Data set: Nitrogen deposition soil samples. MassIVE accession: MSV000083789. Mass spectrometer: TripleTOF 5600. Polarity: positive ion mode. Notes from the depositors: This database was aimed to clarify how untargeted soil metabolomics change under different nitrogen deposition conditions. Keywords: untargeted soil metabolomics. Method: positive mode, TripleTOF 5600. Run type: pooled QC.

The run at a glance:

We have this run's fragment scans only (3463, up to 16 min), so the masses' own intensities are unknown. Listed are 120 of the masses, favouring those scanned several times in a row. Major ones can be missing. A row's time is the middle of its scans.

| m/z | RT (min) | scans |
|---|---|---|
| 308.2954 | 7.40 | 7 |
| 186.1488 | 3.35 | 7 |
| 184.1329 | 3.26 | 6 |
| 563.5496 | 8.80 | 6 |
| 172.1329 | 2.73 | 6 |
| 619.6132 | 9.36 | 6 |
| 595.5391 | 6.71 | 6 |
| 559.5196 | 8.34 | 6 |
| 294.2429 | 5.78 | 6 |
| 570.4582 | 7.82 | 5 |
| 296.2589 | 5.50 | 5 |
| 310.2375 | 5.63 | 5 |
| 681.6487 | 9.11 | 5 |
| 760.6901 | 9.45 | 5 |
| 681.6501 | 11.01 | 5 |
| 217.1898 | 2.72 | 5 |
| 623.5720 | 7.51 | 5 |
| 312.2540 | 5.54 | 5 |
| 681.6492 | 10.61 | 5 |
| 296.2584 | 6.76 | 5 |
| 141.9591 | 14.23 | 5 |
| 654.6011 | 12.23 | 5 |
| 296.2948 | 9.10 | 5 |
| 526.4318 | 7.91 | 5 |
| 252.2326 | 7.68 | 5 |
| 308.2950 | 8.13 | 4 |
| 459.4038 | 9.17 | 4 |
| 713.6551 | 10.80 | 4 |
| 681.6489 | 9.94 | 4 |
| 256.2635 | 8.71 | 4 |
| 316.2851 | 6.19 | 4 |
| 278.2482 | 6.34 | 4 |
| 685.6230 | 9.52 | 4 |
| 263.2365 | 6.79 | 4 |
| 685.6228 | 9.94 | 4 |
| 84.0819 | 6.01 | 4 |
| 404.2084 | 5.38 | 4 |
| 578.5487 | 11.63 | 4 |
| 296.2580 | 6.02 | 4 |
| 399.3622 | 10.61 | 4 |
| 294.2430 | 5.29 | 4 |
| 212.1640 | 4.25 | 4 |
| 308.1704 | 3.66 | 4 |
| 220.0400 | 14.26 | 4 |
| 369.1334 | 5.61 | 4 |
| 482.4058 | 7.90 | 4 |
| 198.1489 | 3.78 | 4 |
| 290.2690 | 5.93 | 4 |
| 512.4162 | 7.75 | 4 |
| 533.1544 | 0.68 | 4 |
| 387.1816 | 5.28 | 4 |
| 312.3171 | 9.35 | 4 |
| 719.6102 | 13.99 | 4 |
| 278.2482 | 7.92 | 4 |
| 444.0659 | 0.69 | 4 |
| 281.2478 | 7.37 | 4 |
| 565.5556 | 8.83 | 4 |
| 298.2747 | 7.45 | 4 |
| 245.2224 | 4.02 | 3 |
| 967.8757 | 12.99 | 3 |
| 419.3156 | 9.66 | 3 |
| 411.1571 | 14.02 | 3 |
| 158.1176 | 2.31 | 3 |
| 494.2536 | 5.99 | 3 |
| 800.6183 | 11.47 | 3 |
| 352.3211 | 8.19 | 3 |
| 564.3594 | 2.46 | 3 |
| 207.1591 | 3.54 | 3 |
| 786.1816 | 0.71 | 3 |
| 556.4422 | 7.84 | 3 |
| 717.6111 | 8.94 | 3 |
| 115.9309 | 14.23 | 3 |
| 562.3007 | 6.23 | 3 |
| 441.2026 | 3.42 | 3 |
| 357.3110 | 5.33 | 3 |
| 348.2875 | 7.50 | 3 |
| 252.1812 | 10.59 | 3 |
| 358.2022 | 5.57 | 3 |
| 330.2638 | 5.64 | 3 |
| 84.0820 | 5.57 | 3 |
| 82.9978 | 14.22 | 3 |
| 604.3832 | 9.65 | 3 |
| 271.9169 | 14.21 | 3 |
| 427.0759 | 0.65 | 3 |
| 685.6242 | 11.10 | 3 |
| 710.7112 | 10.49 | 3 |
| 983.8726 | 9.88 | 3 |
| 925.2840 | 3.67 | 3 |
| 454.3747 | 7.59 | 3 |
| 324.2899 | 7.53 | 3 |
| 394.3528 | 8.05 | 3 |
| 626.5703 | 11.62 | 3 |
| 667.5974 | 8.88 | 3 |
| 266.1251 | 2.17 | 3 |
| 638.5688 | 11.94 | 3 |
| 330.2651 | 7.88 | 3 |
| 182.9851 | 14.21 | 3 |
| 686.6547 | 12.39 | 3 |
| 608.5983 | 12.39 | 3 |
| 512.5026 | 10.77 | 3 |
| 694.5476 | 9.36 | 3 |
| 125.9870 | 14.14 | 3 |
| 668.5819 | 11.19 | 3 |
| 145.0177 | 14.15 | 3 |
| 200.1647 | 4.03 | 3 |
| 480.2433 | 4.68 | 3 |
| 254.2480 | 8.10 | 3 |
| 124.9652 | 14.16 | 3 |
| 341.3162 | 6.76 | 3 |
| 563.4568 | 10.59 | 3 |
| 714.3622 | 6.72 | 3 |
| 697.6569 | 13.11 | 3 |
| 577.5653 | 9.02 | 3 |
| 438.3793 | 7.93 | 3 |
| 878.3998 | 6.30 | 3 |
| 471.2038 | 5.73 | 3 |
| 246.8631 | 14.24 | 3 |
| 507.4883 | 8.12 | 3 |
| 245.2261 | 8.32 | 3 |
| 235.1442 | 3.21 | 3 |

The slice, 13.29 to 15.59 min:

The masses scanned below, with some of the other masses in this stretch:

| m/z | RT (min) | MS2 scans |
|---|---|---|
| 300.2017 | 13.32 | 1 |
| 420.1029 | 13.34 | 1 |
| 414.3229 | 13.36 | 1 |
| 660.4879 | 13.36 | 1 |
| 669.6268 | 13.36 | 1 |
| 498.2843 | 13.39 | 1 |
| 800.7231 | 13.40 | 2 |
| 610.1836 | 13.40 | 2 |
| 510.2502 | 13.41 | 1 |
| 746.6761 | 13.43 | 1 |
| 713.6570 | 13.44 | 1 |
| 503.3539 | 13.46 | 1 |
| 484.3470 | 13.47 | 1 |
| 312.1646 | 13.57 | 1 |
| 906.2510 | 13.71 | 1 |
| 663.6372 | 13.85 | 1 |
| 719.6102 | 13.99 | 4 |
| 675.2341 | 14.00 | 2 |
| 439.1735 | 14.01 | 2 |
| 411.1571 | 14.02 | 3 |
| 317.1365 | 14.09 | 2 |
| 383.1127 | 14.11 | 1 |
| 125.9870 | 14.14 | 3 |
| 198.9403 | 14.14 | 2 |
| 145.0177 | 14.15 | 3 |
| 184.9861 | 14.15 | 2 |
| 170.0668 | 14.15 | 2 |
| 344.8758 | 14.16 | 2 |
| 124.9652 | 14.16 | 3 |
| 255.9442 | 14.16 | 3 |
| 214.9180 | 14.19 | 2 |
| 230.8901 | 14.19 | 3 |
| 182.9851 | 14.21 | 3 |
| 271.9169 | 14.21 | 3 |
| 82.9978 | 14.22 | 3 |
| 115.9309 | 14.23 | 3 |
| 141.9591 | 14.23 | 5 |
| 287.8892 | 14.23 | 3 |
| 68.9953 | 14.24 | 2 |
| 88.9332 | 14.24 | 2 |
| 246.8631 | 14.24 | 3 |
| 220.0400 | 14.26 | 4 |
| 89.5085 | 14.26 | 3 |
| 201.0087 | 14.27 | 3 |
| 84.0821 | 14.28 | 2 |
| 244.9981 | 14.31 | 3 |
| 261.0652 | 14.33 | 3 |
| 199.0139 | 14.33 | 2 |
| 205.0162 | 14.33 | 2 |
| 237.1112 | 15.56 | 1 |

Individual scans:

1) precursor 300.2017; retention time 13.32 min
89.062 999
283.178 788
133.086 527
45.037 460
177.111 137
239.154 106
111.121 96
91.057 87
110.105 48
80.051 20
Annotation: Ion formula probably C12H30NO7+. The call may need more than this one scan. Some main peaks are unassigned, so the spectrum may be mixed.

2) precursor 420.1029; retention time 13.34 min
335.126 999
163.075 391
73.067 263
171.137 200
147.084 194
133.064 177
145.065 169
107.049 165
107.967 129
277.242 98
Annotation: Ion formula probably C19H16F6NO3+. Some main peaks are unassigned, so the spectrum may be mixed.

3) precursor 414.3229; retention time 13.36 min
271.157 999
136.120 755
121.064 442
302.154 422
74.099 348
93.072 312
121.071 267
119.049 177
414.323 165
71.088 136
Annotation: Ion formula probably C23H44NO5+. This scan alone may not settle the call.

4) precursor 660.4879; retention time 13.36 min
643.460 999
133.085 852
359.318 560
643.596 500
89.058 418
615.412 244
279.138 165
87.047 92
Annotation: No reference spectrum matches. No confident formula. Precursor loses NH3 to 643.460. Small ions: 89.058 C4H9O2+.

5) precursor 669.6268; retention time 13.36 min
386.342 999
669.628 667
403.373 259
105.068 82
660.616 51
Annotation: Ion formula probably C44H81N2O2+. This scan alone may not settle the call. (p = 0.72).
Chance of each structure for C44H80N2O2 [M+H]+:
CCCCCCCCCCCCCCCCCC(=O)NCc1cccc(CNC(=O)CCCCCCCCCCCCCCCCC)c1, p=0.38
not listed, p=0.62

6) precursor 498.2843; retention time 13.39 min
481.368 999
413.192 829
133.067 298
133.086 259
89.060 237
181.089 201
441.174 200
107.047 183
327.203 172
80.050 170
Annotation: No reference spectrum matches. No confident formula. Small ions: 89.060 C4H9O2+, 80.050 C5H6N+.

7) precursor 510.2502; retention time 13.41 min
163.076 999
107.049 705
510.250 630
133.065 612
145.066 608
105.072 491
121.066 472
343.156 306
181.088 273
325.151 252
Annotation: The ion is C29H36NO7+. (p = 0.98)

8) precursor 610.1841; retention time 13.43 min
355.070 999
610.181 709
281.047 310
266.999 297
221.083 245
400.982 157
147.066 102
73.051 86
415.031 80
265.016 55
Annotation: Reads as siloxane background ion. (p = 0.95)

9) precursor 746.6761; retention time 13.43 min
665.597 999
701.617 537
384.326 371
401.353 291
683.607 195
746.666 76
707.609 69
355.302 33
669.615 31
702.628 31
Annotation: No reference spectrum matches. Formula candidates: C44H93NO5P+ 0.08. Precursor loses C2H7N to 701.617.

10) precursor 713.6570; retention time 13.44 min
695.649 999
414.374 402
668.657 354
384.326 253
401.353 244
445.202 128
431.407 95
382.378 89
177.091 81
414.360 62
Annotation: Fragment formulas: 695.649 C46H83N2O2+, 414.374 C28H48NO+. Ion formula probably C46H85N2O3+. (p = 0.65)

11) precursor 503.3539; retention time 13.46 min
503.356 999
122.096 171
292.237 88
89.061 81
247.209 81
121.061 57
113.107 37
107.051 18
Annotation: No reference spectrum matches. No confident formula. Small ions: 122.096 C8H12N+, 113.107 C6H13N2+, 89.061 C4H9O2+.

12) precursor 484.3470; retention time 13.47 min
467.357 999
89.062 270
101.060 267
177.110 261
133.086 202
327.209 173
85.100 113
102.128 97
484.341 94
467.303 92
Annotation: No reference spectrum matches. No confident formula. Small ions: 102.128 C6H16N+, 85.100 C6H13+.

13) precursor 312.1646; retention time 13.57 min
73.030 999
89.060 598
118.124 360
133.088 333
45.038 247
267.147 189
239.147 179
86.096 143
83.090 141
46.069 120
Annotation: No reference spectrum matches. No confident formula. Small ions: 118.124 C6H16NO+, 89.060 C4H9O2+, 86.096 C5H12N+.

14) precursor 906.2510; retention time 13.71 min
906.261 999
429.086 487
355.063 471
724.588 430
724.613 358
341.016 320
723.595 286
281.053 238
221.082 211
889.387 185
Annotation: Reads as siloxane background ion. This scan alone may not settle the call. (p = 0.91)

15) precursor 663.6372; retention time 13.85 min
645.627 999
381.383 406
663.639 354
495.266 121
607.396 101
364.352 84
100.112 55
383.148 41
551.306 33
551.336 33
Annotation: Likely formula C42H82N2O3 ([M+H]+, ion C42H83N2O3+). (p = 0.75).
Chance of each structure:
CCCCCCC(O)CCCCCCCCCCC(=O)NCCCCCCNC(=O)CCCCCCCCCCC(O)CCCCCC as [M+H-H2O]+, p=0.06
CCCCCCCCC=CCCCCCCCC(=O)NCCCCCCNC(=O)CCCCCCCCCCC(O)CCCCCC as [M+H]+ (in silico), p=0.06
not listed, p=0.88

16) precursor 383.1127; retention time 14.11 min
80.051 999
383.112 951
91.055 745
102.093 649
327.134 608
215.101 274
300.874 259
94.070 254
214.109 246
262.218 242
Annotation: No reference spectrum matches. No confident formula. Small ions: 91.055 C7H7+, 80.051 C5H6N+.

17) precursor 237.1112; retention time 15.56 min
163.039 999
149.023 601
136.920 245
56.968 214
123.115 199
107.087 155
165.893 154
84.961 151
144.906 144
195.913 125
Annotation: [M+H]+ of C13H16O4; a weak lead is Butyl methyl phthalate, CCCCOC(=O)c1ccccc1C(=O)OC or something close to it. (p = 0.60)

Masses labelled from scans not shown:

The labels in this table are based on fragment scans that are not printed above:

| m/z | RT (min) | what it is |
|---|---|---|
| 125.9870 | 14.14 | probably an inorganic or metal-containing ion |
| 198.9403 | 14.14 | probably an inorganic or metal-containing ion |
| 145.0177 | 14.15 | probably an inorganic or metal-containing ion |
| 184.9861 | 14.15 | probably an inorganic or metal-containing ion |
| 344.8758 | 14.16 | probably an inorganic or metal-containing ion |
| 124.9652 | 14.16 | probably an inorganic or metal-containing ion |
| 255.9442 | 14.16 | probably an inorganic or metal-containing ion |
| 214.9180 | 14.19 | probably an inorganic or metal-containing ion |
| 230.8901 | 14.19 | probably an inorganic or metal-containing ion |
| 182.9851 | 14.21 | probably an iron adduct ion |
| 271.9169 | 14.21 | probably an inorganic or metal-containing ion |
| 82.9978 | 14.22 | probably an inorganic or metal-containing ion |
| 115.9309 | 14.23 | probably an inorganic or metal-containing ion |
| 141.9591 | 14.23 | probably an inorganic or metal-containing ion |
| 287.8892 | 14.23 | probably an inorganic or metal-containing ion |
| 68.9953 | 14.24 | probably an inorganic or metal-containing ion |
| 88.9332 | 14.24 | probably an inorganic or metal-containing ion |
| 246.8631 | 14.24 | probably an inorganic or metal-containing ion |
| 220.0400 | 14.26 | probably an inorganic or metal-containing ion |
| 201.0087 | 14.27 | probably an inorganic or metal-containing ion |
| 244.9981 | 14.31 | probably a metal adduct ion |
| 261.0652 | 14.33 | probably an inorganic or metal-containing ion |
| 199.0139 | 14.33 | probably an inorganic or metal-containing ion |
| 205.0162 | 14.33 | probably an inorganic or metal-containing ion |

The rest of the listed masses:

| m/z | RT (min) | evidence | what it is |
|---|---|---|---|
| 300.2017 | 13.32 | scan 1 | tentatively C12H30NO7+ (the spectrum may be mixed) |
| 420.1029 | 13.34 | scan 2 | tentatively C19H16F6NO3+ (the spectrum may be mixed) |
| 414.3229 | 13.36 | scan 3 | tentatively C23H44NO5+ |
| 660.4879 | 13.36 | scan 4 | unknown |
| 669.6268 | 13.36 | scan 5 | tentatively C44H81N2O2+ |
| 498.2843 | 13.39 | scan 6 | unknown |
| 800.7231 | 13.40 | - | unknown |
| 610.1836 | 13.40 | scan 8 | probably a siloxane background ion |
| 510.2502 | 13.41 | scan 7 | C29H36NO7+ |
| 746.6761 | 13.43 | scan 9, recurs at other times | unknown (perhaps background, or a peak's tail) |
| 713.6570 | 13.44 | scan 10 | tentatively C46H85N2O3+ |
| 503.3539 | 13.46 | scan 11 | unknown |
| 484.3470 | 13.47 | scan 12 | unknown |
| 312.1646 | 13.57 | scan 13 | unknown |
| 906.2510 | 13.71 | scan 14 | probably a siloxane background ion |
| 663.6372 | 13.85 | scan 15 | probably C42H82N2O3 [M+H]+ |
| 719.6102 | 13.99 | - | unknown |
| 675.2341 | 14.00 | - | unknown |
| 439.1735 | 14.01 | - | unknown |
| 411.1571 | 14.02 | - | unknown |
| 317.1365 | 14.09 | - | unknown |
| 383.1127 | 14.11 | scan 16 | unknown |
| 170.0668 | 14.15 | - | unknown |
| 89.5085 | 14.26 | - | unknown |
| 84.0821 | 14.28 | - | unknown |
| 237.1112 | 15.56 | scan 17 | tentatively Butyl methyl phthalate or an isomer, C13H16O4 [M+H]+, usually a lab contaminant |